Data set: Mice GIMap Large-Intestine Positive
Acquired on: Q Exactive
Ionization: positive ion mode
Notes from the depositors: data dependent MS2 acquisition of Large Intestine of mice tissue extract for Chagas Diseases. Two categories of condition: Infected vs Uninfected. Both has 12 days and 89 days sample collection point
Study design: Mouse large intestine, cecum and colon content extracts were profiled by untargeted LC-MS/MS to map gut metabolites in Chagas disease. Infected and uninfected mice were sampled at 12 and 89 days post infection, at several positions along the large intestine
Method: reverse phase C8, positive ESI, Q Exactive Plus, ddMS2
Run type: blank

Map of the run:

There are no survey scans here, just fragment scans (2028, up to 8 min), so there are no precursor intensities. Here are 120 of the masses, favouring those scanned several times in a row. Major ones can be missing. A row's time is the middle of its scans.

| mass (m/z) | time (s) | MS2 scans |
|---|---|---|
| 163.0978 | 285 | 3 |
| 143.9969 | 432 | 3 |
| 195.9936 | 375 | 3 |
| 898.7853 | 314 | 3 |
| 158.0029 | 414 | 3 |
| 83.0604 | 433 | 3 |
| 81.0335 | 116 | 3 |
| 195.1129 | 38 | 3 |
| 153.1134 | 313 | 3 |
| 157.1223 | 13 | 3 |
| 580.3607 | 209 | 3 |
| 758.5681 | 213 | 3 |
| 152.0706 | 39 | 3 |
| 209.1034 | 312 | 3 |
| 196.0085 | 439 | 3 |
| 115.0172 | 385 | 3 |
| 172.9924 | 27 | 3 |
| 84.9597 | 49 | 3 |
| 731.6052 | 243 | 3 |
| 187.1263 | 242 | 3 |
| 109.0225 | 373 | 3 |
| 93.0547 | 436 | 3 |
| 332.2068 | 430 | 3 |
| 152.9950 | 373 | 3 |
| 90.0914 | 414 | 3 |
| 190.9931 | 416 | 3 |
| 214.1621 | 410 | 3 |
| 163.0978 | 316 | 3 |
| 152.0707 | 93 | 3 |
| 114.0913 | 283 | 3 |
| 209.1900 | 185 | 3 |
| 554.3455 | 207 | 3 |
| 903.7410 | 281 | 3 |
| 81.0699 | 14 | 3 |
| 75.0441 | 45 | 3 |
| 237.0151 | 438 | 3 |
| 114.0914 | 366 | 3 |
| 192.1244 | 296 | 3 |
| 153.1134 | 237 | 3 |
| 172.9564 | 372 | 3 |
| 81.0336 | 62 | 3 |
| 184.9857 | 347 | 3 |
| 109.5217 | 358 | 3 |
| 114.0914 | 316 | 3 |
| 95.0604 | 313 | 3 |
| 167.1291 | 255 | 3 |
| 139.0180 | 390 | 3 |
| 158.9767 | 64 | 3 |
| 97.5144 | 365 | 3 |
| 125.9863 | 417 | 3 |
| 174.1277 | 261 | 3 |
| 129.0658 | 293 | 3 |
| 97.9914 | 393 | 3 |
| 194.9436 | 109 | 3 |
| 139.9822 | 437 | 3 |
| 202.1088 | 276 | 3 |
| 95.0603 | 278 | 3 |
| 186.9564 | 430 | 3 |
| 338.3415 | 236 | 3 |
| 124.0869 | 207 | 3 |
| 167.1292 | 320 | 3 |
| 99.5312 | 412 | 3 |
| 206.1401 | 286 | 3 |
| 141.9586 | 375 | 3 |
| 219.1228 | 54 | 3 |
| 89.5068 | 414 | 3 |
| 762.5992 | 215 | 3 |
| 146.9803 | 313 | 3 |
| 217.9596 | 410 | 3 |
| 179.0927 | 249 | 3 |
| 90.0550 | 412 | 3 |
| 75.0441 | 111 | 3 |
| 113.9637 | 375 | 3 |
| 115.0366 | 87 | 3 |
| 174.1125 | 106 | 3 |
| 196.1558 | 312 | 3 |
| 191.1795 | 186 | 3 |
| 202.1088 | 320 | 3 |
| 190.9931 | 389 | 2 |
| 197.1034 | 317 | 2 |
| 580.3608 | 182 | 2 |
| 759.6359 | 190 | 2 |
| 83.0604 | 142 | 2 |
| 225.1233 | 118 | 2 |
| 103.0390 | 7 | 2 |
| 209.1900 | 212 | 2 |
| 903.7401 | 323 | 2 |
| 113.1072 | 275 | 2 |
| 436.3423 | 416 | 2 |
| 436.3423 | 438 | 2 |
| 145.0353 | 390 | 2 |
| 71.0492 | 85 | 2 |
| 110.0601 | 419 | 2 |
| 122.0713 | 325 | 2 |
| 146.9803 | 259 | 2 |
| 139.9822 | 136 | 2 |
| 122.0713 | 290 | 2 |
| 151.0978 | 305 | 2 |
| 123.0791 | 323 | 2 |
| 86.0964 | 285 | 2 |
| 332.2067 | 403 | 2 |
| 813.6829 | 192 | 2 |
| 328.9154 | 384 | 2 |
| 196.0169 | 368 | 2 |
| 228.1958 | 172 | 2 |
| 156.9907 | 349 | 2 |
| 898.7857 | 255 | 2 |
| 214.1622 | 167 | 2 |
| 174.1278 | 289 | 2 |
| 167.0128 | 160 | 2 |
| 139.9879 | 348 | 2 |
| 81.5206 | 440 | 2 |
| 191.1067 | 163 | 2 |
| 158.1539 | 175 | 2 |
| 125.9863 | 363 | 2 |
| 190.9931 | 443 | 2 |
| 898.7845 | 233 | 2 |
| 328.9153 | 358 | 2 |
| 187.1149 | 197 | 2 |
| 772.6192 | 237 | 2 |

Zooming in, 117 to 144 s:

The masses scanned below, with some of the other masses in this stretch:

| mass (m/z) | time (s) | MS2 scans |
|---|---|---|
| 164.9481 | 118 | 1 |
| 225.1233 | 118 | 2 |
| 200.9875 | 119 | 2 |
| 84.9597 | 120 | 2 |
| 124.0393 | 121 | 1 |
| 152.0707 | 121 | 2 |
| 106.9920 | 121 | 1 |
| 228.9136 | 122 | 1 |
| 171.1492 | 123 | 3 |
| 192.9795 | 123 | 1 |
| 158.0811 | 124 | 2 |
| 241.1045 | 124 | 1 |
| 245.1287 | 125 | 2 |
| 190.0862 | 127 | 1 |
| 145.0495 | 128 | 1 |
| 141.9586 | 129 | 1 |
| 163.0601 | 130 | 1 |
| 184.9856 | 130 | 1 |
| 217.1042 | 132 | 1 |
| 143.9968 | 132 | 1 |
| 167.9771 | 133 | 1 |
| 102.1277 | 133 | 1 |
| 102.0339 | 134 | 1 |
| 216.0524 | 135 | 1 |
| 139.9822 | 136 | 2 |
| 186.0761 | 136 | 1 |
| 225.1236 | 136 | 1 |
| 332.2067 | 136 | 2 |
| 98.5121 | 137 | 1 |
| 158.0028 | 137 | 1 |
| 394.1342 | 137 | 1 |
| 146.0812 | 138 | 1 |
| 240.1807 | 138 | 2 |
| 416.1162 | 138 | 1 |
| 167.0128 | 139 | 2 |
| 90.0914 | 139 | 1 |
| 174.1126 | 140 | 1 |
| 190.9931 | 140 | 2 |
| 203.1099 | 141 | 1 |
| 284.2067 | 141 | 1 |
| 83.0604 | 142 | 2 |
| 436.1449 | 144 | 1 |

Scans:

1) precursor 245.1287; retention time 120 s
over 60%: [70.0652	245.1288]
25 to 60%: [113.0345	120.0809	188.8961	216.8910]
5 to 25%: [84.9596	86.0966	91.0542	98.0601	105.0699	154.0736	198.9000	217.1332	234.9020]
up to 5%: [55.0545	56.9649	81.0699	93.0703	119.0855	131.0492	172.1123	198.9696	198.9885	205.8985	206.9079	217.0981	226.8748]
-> Ion C14H17N2O2+, likely [M+H]+ of C14H16N2O2; structure open.
Assigned peaks: 245.1288 C14H17N2O2+ (precursor); 217.1332 C13H17N2O+ (CO lost); 217.0981 C12H13N2O2+ (C2H4 lost); 172.1123 C12H14N+ (C2H3NO2 lost); 154.0736 C7H10N2O2+•; 131.0492 C9H7O+ (C5H10N2O lost); 120.0809 C8H10N+ (C6H7NO2 lost); 119.0855 C9H11+ (C5H6N2O2 lost); 113.0345 C4H5N2O2+ (C10H12 lost); 105.0699 C8H9+ (C6H8N2O2 lost); 98.0601 C5H8NO+ (C9H9NO lost); 93.0703 C7H9+ (C7H8N2O2 lost); 91.0542 C7H7+ (C7H10N2O2 lost); 86.0966 C5H12N+ (C9H5NO2 lost); 81.0699 C6H9+ (C8H8N2O2 lost); 70.0652 C4H8N+ (C10H9NO2 lost); 55.0545 C4H7+ (C10H10N2O2 lost)
Structure candidates for C14H16N2O2 [M+H]+, most likely first: cyclo(L-Phe-D-Pro), O=C1NC(Cc2ccccc2)C(=O)N2CCCC12: 0.21; 6-benzyl-1-prop-2-enylpiperazine-2,5-dione, C=CCN1C(=O)CNC(=O)C1Cc1ccccc1: 0.04; O=C1NC(=O)C(Cc2ccccc2)N2CCCC12: 0.03; other: 0.72

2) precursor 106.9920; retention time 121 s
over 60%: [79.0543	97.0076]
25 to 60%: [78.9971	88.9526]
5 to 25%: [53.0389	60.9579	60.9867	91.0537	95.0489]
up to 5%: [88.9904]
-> Probably not a sample metabolite as such: aluminium adduct ion, AlCH4O4+.

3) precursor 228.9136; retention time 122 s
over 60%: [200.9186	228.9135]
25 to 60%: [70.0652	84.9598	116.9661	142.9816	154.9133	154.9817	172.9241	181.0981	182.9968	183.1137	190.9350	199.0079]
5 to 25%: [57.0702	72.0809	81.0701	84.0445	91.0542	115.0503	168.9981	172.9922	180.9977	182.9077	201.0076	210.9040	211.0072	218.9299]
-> Mass differences fit CO to 200.9186, CH2O2 to 182.9077, C2H2O3 to 154.9133. Formula: undetermined. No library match.

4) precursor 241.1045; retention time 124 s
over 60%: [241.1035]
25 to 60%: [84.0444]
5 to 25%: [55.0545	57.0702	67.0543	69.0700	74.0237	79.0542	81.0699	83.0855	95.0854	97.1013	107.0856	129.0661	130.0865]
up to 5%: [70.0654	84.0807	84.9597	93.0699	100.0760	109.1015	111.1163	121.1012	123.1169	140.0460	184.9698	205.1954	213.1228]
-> Small ions: 130.0865 C6H12NO2+, 111.1163 C8H15+, 109.1015 C8H13+, 100.0760 C5H10NO+, 97.1013 C7H13+, 95.0854 C7H11+, 84.0807 C5H10N+, 84.0444 C4H6NO+, 83.0855 C6H11+, 81.0699 C6H9+, 79.0542 C6H7+, 74.0237 C2H4NO2+, 70.0654 C4H8N+, 69.0700 C5H9+, 67.0543 C5H7+, 57.0702 C4H9+, 55.0545 C4H7+. Formula: undetermined. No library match.

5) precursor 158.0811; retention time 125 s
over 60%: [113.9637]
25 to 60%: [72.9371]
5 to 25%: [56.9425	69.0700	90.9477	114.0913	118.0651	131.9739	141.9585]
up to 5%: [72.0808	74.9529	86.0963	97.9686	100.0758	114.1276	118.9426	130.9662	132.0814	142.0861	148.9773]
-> The ion is C7H12NO3+. A better scan would help confirm this. Much of the strong signal is not assigned to this ion.

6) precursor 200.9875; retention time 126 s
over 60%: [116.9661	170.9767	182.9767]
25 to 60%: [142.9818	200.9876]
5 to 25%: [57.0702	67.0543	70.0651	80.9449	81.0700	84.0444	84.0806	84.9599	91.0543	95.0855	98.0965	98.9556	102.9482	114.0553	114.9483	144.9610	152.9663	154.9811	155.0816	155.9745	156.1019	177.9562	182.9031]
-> Likely inorganic or metal-containing ion.

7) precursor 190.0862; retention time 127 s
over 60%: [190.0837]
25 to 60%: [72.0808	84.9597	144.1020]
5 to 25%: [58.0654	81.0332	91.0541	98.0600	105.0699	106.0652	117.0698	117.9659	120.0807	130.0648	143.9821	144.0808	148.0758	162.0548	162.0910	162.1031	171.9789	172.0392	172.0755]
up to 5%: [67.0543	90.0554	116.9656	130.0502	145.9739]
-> Mass differences fit H2O to 172.0755, C2H4 to 162.0548, CH2O2 to 144.0808, C2H4O2 to 130.0648. Small ions: 144.0808 C10H10N+, 130.0648 C9H8N+, 120.0807 C8H10N+, 117.0698 C9H9+, 106.0652 C7H8N+, 105.0699 C8H9+, 98.0600 C5H8NO+, 91.0541 C7H7+, 90.0554 C3H8NO2+, 81.0332 C5H5O+, 67.0543 C5H7+, 58.0654 C3H8N+. Formula: undetermined. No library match.

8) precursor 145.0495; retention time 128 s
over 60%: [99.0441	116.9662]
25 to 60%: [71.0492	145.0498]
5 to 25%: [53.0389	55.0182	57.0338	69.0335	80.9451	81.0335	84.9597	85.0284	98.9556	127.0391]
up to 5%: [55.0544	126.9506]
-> The ion is C6H9O4+.
Assigned peaks: 145.0498 C6H9O4+ (precursor); 127.0391 C6H7O3+ (H2O lost); 99.0441 C5H7O2+ (CH2O2 lost); 85.0284 C4H5O2+ (C2H4O2 lost); 81.0335 C5H5O+ (CH2O2 + H2O lost); 71.0492 C4H7O+ (C2H2O3 lost); 69.0335 C4H5O+ (C2H4O3 lost); 57.0338 C3H5O+ (C3H4O3 lost); 55.0182 C3H3O+ (C3H6O3 lost); 53.0389 C4H5+ (C2H4O4 lost)

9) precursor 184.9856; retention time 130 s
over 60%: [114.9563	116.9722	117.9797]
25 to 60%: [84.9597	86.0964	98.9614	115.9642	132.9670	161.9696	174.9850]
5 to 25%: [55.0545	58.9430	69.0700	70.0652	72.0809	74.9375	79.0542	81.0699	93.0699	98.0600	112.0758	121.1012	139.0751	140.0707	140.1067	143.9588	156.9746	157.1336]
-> Formula: undetermined. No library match.

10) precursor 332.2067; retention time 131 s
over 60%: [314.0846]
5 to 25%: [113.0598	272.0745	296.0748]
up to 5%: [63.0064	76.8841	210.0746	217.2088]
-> Tentative composition C16H30NO6+. A better scan would help confirm this.

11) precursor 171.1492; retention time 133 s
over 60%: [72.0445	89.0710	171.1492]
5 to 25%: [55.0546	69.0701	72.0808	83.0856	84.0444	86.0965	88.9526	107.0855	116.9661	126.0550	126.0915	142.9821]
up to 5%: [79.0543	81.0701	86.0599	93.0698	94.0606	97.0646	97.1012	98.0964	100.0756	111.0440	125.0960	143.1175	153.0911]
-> Ion C9H19N2O+, likely [M+H]+ of C9H18N2O; structure open.
Assigned peaks: 171.1492 C9H19N2O+ (precursor); 143.1175 C7H15N2O+ (C2H4 lost); 126.0915 C7H12NO+ (C2H7N lost); 125.0960 C8H13O+ (CH6N2 lost); 107.0855 C8H11+; 93.0698 C7H9+; 89.0710 C3H9N2O+ (C6H10 lost); 86.0965 C5H12N+ (C4H7NO lost); 84.0444 C4H6NO+ (C5H13N lost); 83.0856 C6H11+ (C3H8N2O lost); 81.0701 C6H9+ (C3H10N2O lost); 79.0543 C6H7+; 72.0808 C4H10N+ (C5H9NO lost); 72.0445 C3H6NO+ (C6H13N lost); 69.0701 C5H9+ (C4H10N2O lost); 55.0546 C4H7+ (C5H12N2O lost)
Structure candidates for C9H18N2O [M+H]+, most likely first: 3-Cyclohexyl-1,1-dimethylurea, CN(C)C(=O)NC1CCCCC1: 0.27; other: 0.73

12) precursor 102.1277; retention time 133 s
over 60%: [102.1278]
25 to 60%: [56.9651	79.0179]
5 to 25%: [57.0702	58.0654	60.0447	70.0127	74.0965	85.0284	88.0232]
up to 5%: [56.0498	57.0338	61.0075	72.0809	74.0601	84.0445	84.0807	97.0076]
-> Ion C6H16N+, likely [M+H]+ of C6H15N; structure open.

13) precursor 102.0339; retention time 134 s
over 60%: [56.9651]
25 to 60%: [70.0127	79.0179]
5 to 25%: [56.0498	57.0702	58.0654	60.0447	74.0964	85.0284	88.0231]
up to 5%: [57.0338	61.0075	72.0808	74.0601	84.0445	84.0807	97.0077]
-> Formula: undetermined. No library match.

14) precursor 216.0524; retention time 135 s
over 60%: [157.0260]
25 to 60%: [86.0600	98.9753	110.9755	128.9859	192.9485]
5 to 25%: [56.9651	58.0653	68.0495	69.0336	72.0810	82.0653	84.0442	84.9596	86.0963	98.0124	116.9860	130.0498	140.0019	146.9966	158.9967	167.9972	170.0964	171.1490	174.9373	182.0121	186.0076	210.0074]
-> Small ions: 86.0600 C4H8NO+, 84.0442 C4H6NO+, 82.0653 C5H8N+, 72.0810 C4H10N+, 69.0336 C4H5O+, 68.0495 C4H6N+, 58.0653 C3H8N+. Formula: undetermined. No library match.

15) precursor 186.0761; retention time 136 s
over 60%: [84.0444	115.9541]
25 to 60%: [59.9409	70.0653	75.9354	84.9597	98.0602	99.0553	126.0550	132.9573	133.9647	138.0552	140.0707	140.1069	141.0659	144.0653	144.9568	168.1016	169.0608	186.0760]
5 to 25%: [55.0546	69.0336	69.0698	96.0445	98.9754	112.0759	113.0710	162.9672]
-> The ion is C8H12NO4+.

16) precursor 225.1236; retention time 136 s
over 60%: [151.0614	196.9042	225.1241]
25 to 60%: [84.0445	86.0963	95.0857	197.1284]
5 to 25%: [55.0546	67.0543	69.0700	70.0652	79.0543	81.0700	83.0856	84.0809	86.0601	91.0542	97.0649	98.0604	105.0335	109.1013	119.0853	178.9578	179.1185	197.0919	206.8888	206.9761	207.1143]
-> Tentative composition C11H17N2O3+.
Assigned peaks: 225.1241 C11H17N2O3+ (precursor); 197.1284 C10H17N2O2+ (CO lost); 197.0919 C9H13N2O3+ (C2H4 lost); 179.1185 C10H15N2O+ (CH2O2 lost); 119.0853 C9H11+ (C2H6N2O3 lost); 109.1013 C8H13+ (C3H4N2O3 lost); 105.0335 C7H5O+ (C4H12N2O2 lost); 98.0604 C5H8NO+ (C6H9NO2 lost); 97.0649 C6H9O+ (C5H8N2O2 lost); 95.0857 C7H11+ (C4H6N2O3 lost); 91.0542 C7H7+ (C4H10N2O3 lost); 86.0963 C5H12N+ (C6H5NO3 lost); 86.0601 C4H8NO+ (C7H9NO2 lost); 84.0809 C5H10N+ (C6H7NO3 lost); 84.0445 C4H6NO+ (C7H11NO2 lost); 83.0856 C6H11+ (C5H6N2O3 lost); 81.0700 C6H9+ (C5H8N2O3 lost); 79.0543 C6H7+ (C5H10N2O3 lost); 70.0652 C4H8N+ (C7H9NO3 lost); 69.0700 C5H9+ (C6H8N2O3 lost); 67.0543 C5H7+ (C6H10N2O3 lost); 55.0546 C4H7+ (C7H10N2O3 lost)

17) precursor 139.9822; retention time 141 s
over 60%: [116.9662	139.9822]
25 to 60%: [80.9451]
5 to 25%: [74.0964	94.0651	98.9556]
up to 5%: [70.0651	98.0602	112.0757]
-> Likely inorganic or metal-containing ion.

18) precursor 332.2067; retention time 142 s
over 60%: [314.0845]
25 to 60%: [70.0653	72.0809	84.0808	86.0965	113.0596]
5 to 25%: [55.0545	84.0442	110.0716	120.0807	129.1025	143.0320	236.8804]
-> Ion C16H30NO6+, likely [M+H]+ of C16H29NO6; structure open.
Assigned peaks: 120.0807 C8H10N+; 113.0596 C6H9O2+; 86.0965 C5H12N+; 84.0808 C5H10N+; 84.0442 C4H6NO+; 72.0809 C4H10N+; 70.0653 C4H8N+; 55.0545 C4H7+
Structure candidates for C16H29NO6 [M+H]+, most likely first: 3-hydroxyundecanoyl glutamic acid, CCCCCCCCC(O)CC(=O)NC(CCC(=O)O)C(=O)O (in silico): 0.16; other: 0.84

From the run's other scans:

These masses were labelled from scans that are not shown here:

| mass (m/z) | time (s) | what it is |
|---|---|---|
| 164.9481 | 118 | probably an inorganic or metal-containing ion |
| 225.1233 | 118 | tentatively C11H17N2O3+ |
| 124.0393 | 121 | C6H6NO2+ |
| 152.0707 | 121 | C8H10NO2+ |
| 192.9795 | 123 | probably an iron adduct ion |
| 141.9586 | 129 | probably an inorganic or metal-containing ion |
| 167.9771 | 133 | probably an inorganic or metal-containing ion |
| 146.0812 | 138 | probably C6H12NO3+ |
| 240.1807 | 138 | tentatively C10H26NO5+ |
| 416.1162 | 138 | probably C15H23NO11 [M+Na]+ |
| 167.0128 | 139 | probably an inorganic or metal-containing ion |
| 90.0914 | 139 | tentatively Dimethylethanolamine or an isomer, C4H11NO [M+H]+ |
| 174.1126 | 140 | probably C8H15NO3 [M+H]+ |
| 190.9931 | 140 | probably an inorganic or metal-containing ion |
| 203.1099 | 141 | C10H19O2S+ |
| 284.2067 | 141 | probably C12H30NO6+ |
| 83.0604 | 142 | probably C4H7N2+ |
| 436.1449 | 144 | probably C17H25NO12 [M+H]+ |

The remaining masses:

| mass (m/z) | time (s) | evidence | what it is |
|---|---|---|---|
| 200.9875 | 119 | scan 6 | probably an inorganic or metal-containing ion |
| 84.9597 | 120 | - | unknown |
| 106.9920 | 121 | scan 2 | probably an aluminium adduct ion |
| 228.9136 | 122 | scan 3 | unknown |
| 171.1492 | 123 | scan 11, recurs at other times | probably C9H18N2O [M+H]+ (perhaps background, or a peak's tail) |
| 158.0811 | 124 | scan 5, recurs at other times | probably C7H12NO3+ (the spectrum may be mixed) (perhaps background, or a peak's tail) |
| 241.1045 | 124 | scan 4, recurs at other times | unknown (perhaps background, or a peak's tail) |
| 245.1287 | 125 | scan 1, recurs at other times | probably C14H16N2O2 [M+H]+ (perhaps background, or a peak's tail) |
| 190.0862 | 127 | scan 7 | unknown |
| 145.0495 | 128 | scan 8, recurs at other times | C6H9O4+ (perhaps background, or a peak's tail) |
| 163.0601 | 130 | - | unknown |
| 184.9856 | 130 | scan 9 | unknown |
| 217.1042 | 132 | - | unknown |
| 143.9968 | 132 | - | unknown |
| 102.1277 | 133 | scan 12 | probably C6H15N [M+H]+ |
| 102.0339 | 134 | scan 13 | unknown |
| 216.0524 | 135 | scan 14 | unknown |
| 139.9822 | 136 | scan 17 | probably an inorganic or metal-containing ion |
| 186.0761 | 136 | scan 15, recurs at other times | probably C8H12NO4+ (perhaps background, or a peak's tail) |
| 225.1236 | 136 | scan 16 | tentatively C11H17N2O3+ |
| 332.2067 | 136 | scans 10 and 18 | probably C16H29NO6 [M+H]+ |
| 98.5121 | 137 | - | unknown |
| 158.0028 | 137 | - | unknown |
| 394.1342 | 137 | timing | probably [M+H]+ of the molecule that gives 416.1162 (C15H23NO11) |

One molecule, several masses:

- At 138 s, 2 masses probably come from one molecule, C15H23NO11: 416.1162 [M+Na]+ and 394.1342 [M+H]+.